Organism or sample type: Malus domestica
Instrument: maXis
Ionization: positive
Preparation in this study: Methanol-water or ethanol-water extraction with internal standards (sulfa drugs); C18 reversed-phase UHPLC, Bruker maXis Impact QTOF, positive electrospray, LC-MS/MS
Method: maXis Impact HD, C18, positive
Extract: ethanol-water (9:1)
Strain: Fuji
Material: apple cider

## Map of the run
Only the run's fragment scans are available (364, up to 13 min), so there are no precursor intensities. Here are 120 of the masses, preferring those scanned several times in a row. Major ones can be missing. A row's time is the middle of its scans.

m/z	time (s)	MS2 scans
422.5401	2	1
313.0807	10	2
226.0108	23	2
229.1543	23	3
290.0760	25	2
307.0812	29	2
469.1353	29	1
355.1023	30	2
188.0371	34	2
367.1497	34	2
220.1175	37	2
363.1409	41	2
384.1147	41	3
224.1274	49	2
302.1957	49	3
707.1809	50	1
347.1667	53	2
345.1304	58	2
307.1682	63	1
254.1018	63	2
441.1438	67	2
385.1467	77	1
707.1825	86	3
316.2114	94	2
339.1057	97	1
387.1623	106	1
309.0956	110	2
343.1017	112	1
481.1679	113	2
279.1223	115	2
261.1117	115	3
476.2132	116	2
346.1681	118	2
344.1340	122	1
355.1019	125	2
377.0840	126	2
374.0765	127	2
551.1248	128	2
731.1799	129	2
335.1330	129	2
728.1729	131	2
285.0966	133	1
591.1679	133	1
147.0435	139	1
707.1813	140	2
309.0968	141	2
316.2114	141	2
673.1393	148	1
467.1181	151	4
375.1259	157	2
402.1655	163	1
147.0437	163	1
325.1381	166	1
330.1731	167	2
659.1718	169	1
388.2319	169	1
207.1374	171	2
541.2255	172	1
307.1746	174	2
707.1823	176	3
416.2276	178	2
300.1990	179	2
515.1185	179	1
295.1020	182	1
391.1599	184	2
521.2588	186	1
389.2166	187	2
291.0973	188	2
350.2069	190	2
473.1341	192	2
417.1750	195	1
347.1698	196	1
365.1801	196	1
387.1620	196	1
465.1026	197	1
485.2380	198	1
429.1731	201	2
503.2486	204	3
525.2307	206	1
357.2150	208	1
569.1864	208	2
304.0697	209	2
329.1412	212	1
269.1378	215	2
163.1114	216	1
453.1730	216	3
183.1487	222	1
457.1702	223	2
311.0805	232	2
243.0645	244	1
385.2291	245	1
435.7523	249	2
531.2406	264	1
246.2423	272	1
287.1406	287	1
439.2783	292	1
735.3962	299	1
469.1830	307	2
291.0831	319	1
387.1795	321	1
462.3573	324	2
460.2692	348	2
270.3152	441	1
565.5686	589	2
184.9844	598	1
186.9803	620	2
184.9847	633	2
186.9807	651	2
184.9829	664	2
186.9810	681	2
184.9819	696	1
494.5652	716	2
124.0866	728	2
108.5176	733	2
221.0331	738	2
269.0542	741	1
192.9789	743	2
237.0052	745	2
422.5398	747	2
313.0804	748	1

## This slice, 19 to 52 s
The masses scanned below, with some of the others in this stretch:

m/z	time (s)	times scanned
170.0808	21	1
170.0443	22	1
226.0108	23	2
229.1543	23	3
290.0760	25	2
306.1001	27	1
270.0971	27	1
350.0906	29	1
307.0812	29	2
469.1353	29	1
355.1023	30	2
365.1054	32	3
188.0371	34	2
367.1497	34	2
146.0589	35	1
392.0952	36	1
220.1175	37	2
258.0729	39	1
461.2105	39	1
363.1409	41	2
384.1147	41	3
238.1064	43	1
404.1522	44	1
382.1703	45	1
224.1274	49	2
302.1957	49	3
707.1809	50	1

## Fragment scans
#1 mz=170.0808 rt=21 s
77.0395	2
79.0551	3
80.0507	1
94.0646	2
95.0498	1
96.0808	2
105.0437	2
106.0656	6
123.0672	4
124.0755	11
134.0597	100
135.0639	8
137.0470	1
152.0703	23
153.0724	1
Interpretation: [M+H]+, C8H11NO3, Cc1ncc(CO)c(CO)c1O, pyridoxine [level 2]. Class: Organoheterocyclic compounds > Pyridines and derivatives.
Annotated peaks:
  94.0646 C6H8N+ loss of C2H4O3
  96.0808 C6H10N+ loss of C2H2O3
  106.0656 C7H8N+ loss of CH2O2 + H2O
  124.0755 C7H10NO+ loss of CH2O2
  134.0597 C8H8NO+ loss of 2 H2O
  152.0703 C8H10NO2+ loss of H2O

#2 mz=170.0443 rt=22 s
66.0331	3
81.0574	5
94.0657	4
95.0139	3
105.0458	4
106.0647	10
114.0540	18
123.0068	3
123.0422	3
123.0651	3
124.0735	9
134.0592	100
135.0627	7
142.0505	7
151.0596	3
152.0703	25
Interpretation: Best ion formula, uncertain: C7H8NO4+. The call may need more than this one scan. Some main peaks are unassigned, so the spectrum may be mixed.

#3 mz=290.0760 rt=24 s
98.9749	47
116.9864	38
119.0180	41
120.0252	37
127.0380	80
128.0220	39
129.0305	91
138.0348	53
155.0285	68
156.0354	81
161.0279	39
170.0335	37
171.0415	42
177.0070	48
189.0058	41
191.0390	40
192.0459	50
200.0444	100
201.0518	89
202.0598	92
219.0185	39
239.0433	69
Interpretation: Mass differences fit C6H10O5 to 128.0220.

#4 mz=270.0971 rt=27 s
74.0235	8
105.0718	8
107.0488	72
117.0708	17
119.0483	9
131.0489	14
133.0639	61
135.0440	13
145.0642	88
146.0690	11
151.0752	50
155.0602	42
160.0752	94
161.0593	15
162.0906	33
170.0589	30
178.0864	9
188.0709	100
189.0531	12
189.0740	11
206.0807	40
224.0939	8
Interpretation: Ion C12H16NO6+, likely [M+H]+ of C12H15NO6; structure open.
Annotated peaks:
  74.0235 C2H4NO2+
  107.0488 C7H7O+
  119.0483 C8H7O+
  131.0489 C9H7O+
  133.0639 C9H9O+
  135.0440 C8H7O2+
  145.0642 C10H9O+
  151.0752 C9H11O2+
  160.0752 C10H10NO+
  161.0593 C10H9O2+
  162.0906 C10H12NO+
  170.0589 C11H8NO+
  178.0864 C10H12NO2+ loss of C2H4O4
  188.0709 C11H10NO2+
  206.0807 C11H12NO3+ loss of CH2O2 + H2O
Chance of each structure for C12H15NO6 [M+H]+:
  NC(CC(O)(Cc1ccc(O)cc1)C(=O)O)C(=O)O: 16%
  other: 84%

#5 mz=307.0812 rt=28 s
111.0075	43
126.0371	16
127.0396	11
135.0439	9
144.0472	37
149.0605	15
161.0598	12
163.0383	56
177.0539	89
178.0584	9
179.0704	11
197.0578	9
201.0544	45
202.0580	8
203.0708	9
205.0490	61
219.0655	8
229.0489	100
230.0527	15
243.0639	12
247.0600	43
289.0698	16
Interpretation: Ion C15H15O7+, likely [M+H]+ of C15H14O7; structure open.
Annotated peaks:
  111.0075 C5H3O3+
  135.0439 C8H7O2+
  161.0598 C10H9O2+
  163.0383 C9H7O3+
  177.0539 C10H9O3+
  179.0704 C10H11O3+
  201.0544 C12H9O3+
  203.0708 C12H11O3+
  205.0490 C11H9O4+
  219.0655 C12H11O4+ loss of C3H4O3
  229.0489 C13H9O4+ loss of C2H6O3
  243.0639 C14H11O4+ loss of CH2O2 + H2O
  247.0600 C13H11O5+ loss of C2H4O2
  289.0698 C15H13O6+ loss of H2O

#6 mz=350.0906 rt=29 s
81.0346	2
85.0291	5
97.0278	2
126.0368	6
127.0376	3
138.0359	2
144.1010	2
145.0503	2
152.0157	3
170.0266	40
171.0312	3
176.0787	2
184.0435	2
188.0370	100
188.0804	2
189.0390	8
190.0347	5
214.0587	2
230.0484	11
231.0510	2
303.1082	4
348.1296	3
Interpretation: Ion C13H20NO8S+, likely [M+H]+ of C13H19NO8S; structure open. This scan alone may not settle the call.
Annotated peaks:
  85.0291 C4H5O2+
  126.0368 C6H8NS+
  170.0266 C7H8NO2S+
  188.0370 C7H10NO3S+
  190.0347 C6H8NO6+
  230.0484 C9H12NO4S+

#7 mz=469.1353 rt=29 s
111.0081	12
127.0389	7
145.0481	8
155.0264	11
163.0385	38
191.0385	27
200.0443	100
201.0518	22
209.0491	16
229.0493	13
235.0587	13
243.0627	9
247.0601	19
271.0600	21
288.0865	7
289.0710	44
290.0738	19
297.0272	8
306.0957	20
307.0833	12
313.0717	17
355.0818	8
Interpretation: Ion C21H25O12+, likely [M+H]+ of C21H24O12; structure open.

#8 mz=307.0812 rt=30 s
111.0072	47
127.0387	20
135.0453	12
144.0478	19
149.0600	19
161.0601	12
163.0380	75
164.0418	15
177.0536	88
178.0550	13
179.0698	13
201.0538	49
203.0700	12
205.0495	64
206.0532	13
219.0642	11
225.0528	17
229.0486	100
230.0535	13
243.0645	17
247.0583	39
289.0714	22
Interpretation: Ion C15H15O7+, likely [M+H]+ of C15H14O7; structure open.
Annotated peaks:
  111.0072 C5H3O3+
  127.0387 C6H7O3+
  149.0600 C9H9O2+
  161.0601 C10H9O2+
  163.0380 C9H7O3+
  177.0536 C10H9O3+
  179.0698 C10H11O3+
  201.0538 C12H9O3+
  203.0700 C12H11O3+
  205.0495 C11H9O4+
  219.0642 C12H11O4+ loss of C3H4O3
  229.0486 C13H9O4+ loss of C2H6O3
  243.0645 C14H11O4+ loss of CH2O2 + H2O
  247.0583 C13H11O5+ loss of C2H4O2

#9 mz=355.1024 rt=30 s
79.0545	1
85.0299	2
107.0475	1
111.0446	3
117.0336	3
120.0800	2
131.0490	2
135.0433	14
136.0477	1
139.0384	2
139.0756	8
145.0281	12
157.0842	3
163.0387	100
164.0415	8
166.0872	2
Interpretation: [M+H]+ of Chlorogenic Acid (C16H18O9); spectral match. O=C(C=Cc1ccc(O)c(O)c1)OC1CC(O)(C(=O)O)CC(O)C1O The spectrum does not separate it from Cryptochlorogenic acid (O=C(C=Cc1ccc(O)c(O)c1)OC1C(O)CC(O)(C(=O)O)CC1O). Compound class: Organooxygen compounds.
Annotated peaks:
  117.0336 C8H5O+
  135.0433 C8H7O2+
  145.0281 C9H5O2+
  163.0387 C9H7O3+

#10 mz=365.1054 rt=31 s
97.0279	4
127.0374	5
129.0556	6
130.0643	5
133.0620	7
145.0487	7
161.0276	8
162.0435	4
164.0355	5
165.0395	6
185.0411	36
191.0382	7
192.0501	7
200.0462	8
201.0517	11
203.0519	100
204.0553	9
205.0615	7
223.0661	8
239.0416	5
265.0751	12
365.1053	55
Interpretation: The ion is C12H22NaO11+.
Annotated peaks:
  97.0279 C5H5O2+
  133.0620 C7H10NaO+
  145.0487 C6H9O4+
  165.0395 C5H9O6+
  185.0411 C6H10NaO5+
  203.0519 C6H12NaO6+
  365.1053 C12H22NaO11+ (precursor)

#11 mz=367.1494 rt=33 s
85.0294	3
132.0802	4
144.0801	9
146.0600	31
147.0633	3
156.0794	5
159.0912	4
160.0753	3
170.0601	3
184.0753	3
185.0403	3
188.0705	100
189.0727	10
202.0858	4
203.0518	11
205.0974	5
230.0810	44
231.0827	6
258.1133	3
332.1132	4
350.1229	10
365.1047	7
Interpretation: Ion C17H23N2O7+, likely [M+H]+ of C17H22N2O7; structure open.
Annotated peaks:
  144.0801 C10H10N+
  146.0600 C9H8NO+
  156.0794 C11H10N+
  159.0912 C10H11N2+
  188.0705 C11H10NO2+
  205.0974 C11H13N2O2+
  230.0810 C13H12NO3+
  332.1132 C17H18NO6+ loss of H2O + NH3
  350.1229 C17H20NO7+ loss of NH3
Chance of each structure for C17H22N2O7 [M+H]+:
  Tryptophan 2-C-mannoside, NC(Cc1c(C2OC(CO)C(O)C(O)C2O)[nH]c2ccccc12)C(=O)O: 29%
  1-beta-D-Glucopyranosyl-L-tryptophan, NC(Cc1cn(C2OC(CO)C(O)C(O)C2O)c2ccccc12)C(=O)O: 9%
  NC(Cc1c[nH]c2ccccc12)C(=O)OC1C(O)OC(CO)C(O)C1O: 4%
  other: 58%

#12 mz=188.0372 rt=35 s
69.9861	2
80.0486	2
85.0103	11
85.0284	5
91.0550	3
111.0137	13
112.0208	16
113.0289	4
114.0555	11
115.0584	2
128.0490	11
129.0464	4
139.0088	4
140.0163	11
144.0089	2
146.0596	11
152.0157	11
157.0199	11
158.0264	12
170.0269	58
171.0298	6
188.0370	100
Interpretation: Ion C7H10NO3S+, likely [M+H]+ of C7H9NO3S; structure open.
Annotated peaks:
  85.0103 C4H5S+
  85.0284 C4H5O2+
  111.0137 C5H5NS+•
  112.0208 C5H6NS+ loss of C2H4O3
  114.0555 C5H8NO2+ loss of C2H2OS
  140.0163 C6H6NOS+ loss of CH4O2
  152.0157 C7H6NOS+ loss of 2 H2O
  158.0264 C6H8NO2S+ loss of CH2O
  170.0269 C7H8NO2S+ loss of H2O
  188.0370 C7H10NO3S+ (precursor)
Chance of each structure for C7H9NO3S [M+H]+:
  5-(2-hydroxyethyl)-4-methyl-1,3-thiazole-2-carboxylic acid, Cc1nc(C(=O)O)sc1CCO: 18%
  Nc1sc(CCO)cc1C(=O)O (in silico): 3%
  other: 79%

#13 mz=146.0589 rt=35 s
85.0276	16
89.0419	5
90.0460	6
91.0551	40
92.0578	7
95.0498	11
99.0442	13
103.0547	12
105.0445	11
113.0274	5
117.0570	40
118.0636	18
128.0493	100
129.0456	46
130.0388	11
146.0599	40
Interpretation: Mass differences fit H2O to 128.0493, CO to 118.0636. By mass alone: 130.0388 C7H4N3+, 128.0493 C9H6N+, 105.0445 C6H5N2+, 103.0547 C8H7+, 99.0442 C5H7O2+.

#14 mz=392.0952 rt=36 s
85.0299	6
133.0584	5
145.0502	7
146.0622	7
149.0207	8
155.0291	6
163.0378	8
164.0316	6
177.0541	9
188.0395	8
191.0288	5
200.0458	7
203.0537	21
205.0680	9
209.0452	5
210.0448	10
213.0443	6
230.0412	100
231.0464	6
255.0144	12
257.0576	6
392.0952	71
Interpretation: Ion C16H19NNaO9+, likely [M+Na]+ of C16H19NO9; structure open.
Annotated peaks:
  149.0207 C6H6NaO3+
  163.0378 C9H7O3+
  164.0316 C6H7NNaO3+
  177.0541 C10H9O3+
  188.0395 C3H10NO8+
  203.0537 C8H11O6+
  205.0680 C6H14NaO6+
  230.0412 C10H9NNaO4+
  392.0952 C16H19NNaO9+ (precursor)
Chance of each structure for C16H19NO9 [M+Na]+:
  O=C(O)CC1(OC2OC(CO)C(O)C(O)C2O)C(=O)Nc2ccccc21: 15%
  other: 85%

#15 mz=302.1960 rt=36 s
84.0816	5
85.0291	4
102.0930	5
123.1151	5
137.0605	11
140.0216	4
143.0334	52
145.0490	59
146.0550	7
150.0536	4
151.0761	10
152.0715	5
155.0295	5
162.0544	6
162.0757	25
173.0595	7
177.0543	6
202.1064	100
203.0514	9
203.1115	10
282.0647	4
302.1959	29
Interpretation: Tentatively CC1(C)CC(O)CC(C)(C)N1CCOC(=O)CCC(=O)O (C15H27NO5, [M+H]+). This scan alone may not settle the call.
Annotated peaks:
  85.0291 C4H5O2+
  143.0334 C6H7O4+
  145.0490 C6H9O4+
  150.0536 C8H8NO2+
  162.0544 C9H8NO2+
  162.0757 C6H12NO4+
  202.1064 C9H16NO4+
  302.1959 C15H28NO5+ (precursor)
Chance of each structure for C15H27NO5 [M+H]+:
  CC1(C)CC(O)CC(C)(C)N1CCOC(=O)CCC(=O)O: 69%
  other: 31%

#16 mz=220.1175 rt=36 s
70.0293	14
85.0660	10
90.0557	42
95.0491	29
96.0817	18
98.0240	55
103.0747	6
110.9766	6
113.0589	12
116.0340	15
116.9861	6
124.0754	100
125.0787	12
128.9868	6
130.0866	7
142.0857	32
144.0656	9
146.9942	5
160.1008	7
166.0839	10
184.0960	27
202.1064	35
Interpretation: C9H17NO5, seen as [M+H]+; assigned to pantothenic acid, CC(C)(CO)C(O)C(=O)NCCC(=O)O. Likely class: Organooxygen compounds.
Annotated peaks:
  70.0293 C3H4NO+
  90.0557 C3H8NO2+
  95.0491 C6H7O+
  98.0240 C4H4NO2+
  103.0747 C5H11O2+ from *C(O)C(C)(C)CO
  113.0589 C6H9O2+
  116.0340 C4H6NO3+ from *C(=O)NCCC(=O)O
  124.0754 C7H10NO+
  130.0866 C6H12NO2+ loss of C3H6O3
  142.0857 C7H12NO2+ loss of C2H6O3
  144.0656 C6H10NO3+ loss of C3H8O2
  184.0960 C9H14NO3+ loss of 2 H2O
  202.1064 C9H16NO4+ loss of H2O
Chance of each structure for C9H17NO5 [M+H]+:
  pantothenic acid, CC(C)(CO)C(O)C(=O)NCCC(=O)O: 93%
  other: 7%

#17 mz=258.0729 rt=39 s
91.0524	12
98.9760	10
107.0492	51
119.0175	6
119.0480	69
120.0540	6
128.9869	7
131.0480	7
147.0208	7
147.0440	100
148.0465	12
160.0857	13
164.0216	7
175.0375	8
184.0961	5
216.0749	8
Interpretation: Appears at about the same time as scan 16, and together they fit one molecule, C9H17NO5, as [M+H]+ there and [M+K]+ here. From this scan alone: Best ion formula, uncertain: C12H13NNaO4+. Another ion of the same compound would help confirm this.
Annotated peaks:
  107.0492 C7H7O+
  119.0480 C8H7O+
  131.0480 C9H7O+
  147.0440 C9H7O2+

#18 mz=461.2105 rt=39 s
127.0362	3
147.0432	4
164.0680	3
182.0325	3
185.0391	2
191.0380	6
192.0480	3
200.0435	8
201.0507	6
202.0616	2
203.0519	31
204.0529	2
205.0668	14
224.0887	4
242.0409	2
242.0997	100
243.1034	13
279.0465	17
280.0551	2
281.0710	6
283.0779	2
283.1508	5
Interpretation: Elutes with scan 16, and the two masses fit one molecule, C9H17NO5, as [M+H]+ there and [2M+Na]+ here. So this ion is probably C18H34N2NaO10+.
Annotated peaks:
  147.0432 C9H7O2+
  203.0519 C6H12NaO6+
  205.0668 C6H14NaO6+
  224.0887 C9H15NNaO4+
  242.0997 C9H17NNaO5+
  279.0465 C8H11N2O9+
  283.1508 C13H24NaO5+

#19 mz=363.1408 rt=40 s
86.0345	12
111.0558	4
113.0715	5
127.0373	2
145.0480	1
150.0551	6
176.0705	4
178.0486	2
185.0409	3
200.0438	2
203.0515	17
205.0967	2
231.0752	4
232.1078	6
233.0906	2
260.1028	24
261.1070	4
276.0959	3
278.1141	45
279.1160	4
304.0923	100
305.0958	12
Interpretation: No annotation.

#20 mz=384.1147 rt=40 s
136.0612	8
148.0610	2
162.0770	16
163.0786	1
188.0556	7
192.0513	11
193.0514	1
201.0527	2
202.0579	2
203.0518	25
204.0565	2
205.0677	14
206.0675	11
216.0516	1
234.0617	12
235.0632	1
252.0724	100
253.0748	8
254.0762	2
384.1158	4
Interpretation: Neutral formula C14H17N5O8 ([M+H]+); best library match S-N6-succinyladenosine, SMILES O=C(O)CC(Nc1ncnc2c1ncn2C1OC(CO)C(O)C1O)C(=O)O. Class: Nucleosides, nucleotides, and analogues > Purine nucleosides.
Annotated peaks:
  136.0612 C5H6N5+ protonated adenine
  162.0770 C7H8N5+
  192.0513 C7H6N5O2+
  206.0675 C8H8N5O2+
  234.0617 C9H8N5O3+
  252.0724 C9H10N5O4+ from *n1cnc2c(NC(CC(=O)O)C(=O)O)ncnc21
  384.1158 C14H18N5O8+ (precursor)

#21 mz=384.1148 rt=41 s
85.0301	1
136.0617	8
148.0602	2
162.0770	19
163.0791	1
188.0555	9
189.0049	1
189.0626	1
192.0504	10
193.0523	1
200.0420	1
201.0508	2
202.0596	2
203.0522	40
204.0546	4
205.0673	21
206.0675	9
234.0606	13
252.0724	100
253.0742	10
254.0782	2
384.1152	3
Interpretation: [M+H]+ of C14H17N5O8. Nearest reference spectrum S-N6-succinyladenosine, O=C(O)CC(Nc1ncnc2c1ncn2C1OC(CO)C(O)C1O)C(=O)O; the fit is partial, so an isomer is as likely. Compound class: Nucleosides, nucleotides, and analogues > Purine nucleosides.
Annotated peaks:
  136.0617 C5H6N5+
  148.0602 C5H10NO4+
  162.0770 C7H8N5+
  206.0675 C8H8N5O2+
  252.0724 C9H10N5O4+
  384.1152 C14H18N5O8+ (precursor)

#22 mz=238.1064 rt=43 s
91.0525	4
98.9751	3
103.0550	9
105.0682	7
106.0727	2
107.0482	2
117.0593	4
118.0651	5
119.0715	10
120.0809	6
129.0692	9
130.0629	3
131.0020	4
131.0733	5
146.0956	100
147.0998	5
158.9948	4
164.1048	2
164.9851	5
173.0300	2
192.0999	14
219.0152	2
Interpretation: Ion C12H16NO4+, likely [M+H]+ of C12H15NO4; structure open. Likely class: Carboxylic acids and derivatives. This scan alone may not settle the call.
Annotated peaks:
  118.0651 C8H8N+
  120.0809 C8H10N+
  129.0692 C10H9+
  146.0956 C10H12N+ loss of C2H4O4
Chance of each structure for C12H15NO4 [M+H]+:
  1-carboxyethylphenylalanine, CC(NC(Cc1ccccc1)C(=O)O)C(=O)O: 27%
  other: 73%

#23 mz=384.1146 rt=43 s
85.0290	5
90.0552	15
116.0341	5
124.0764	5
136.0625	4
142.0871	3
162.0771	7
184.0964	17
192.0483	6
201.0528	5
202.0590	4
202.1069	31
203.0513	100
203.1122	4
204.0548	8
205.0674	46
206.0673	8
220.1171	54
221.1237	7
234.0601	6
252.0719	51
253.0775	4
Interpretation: Tentatively S-N6-succinyladenosine, O=C(O)CC(Nc1ncnc2c1ncn2C1OC(CO)C(O)C1O)C(=O)O (C14H17N5O8, [M+H]+).
Annotated peaks:
  85.0290 C4H5O2+
  90.0552 C3H8NO2+
  116.0341 C4H6NO3+
  162.0771 C7H8N5+
  184.0964 C9H14NO3+
  203.0513 C3H11N2O8+
  206.0673 C8H8N5O2+
  234.0601 C8H12NO7+
  252.0719 C9H10N5O4+
Chance of each structure for C14H17N5O8 [M+H]+:
  S-N6-succinyladenosine, O=C(O)CC(Nc1ncnc2c1ncn2C1OC(CO)C(O)C1O)C(=O)O: 68%
  other: 32%

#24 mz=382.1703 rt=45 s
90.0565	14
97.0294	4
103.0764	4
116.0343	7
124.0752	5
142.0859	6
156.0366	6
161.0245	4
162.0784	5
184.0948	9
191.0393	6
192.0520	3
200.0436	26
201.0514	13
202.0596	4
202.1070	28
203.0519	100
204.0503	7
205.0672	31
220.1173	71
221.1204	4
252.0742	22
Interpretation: The ion is C15H28NO10+. Some main peaks are unassigned, so the spectrum may be mixed.

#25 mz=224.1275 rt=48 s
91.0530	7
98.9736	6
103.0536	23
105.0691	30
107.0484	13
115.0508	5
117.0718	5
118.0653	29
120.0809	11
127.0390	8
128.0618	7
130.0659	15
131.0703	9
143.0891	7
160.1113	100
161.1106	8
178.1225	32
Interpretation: The ion is C12H18NO3+. Likely class: Carboxylic acids and derivatives.
Annotated peaks:
  91.0530 C7H7+
  103.0536 C8H7+
  105.0691 C8H9+
  107.0484 C7H7O+
  118.0653 C8H8N+
  120.0809 C8H10N+
  127.0390 C6H7O3+ loss of C6H11N
  131.0703 C6H11O3+ loss of C6H7N
  160.1113 C11H14N+ loss of CH2O2 + H2O
  178.1225 C11H16NO+ loss of CH2O2

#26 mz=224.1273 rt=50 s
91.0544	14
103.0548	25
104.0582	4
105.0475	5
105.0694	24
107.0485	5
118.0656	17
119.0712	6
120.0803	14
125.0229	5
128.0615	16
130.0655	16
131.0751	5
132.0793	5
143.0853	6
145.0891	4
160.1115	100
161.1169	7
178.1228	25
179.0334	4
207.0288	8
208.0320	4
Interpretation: The ion is C12H18NO3+. Likely class: Carboxylic acids and derivatives.
Annotated peaks:
  91.0544 C7H7+
  103.0548 C8H7+
  105.0694 C8H9+
  107.0485 C7H7O+
  118.0656 C8H8N+
  120.0803 C8H10N+
  125.0229 C6H5O3+ loss of C6H13N
  128.0615 C10H8+•
  130.0655 C9H8N+
  143.0853 C11H11+
  160.1115 C11H14N+ loss of CH2O2 + H2O
  178.1228 C11H16NO+ loss of CH2O2

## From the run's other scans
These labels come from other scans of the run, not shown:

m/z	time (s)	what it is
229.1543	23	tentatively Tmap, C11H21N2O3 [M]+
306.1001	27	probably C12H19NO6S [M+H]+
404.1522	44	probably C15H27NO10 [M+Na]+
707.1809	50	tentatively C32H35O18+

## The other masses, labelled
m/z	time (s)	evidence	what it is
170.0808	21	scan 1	putatively pyridoxine, C8H11NO3 [M+H]+
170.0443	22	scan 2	tentatively C7H8NO4+ (the spectrum may be mixed)
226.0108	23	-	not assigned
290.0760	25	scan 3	not assigned
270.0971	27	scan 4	probably C12H15NO6 [M+H]+
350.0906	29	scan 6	probably C13H19NO8S [M+H]+
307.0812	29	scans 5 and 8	probably C15H14O7 [M+H]+
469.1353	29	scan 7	probably C21H24O12 [M+H]+
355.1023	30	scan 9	putatively Chlorogenic Acid or an isomer, C16H18O9 [M+H]+
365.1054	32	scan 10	C12H22NaO11+
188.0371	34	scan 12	probably C7H9NO3S [M+H]+
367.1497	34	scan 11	probably C17H22N2O7 [M+H]+
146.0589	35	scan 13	not assigned
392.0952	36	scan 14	probably C16H19NO9 [M+Na]+
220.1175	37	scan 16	pantothenic acid, C9H17NO5 [M+H]+
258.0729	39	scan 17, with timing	tentatively C12H13NNaO4+, though it may just be [M+K]+ of the molecule that gives 220.1175 (pantothenic acid)
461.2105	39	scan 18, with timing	probably [2M+Na]+ of the molecule that gives 220.1175 (pantothenic acid)
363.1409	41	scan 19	not assigned
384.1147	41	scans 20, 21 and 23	putatively S-N6-succinyladenosine, C14H17N5O8 [M+H]+
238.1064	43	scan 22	probably C12H15NO4 [M+H]+
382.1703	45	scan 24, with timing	probably [M+H]+ of the molecule that gives 404.1522 (C15H27NO10)
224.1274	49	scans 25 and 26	C12H18NO3+
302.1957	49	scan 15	tentatively CC1(C)CC(O)CC(C)(C)N1CCOC(=O)CCC(=O)O, C15H27NO5 [M+H]+, usually a lab contaminant

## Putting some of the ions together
- At 37 s, 2 masses probably come from one molecule, pantothenic acid (C9H17NO5): 220.1175 [M+H]+ and 461.2105 [2M+Na]+.
- At 44 s, 2 masses probably come from one molecule, C15H27NO10: 404.1522 [M+Na]+ and 382.1703 [M+H]+.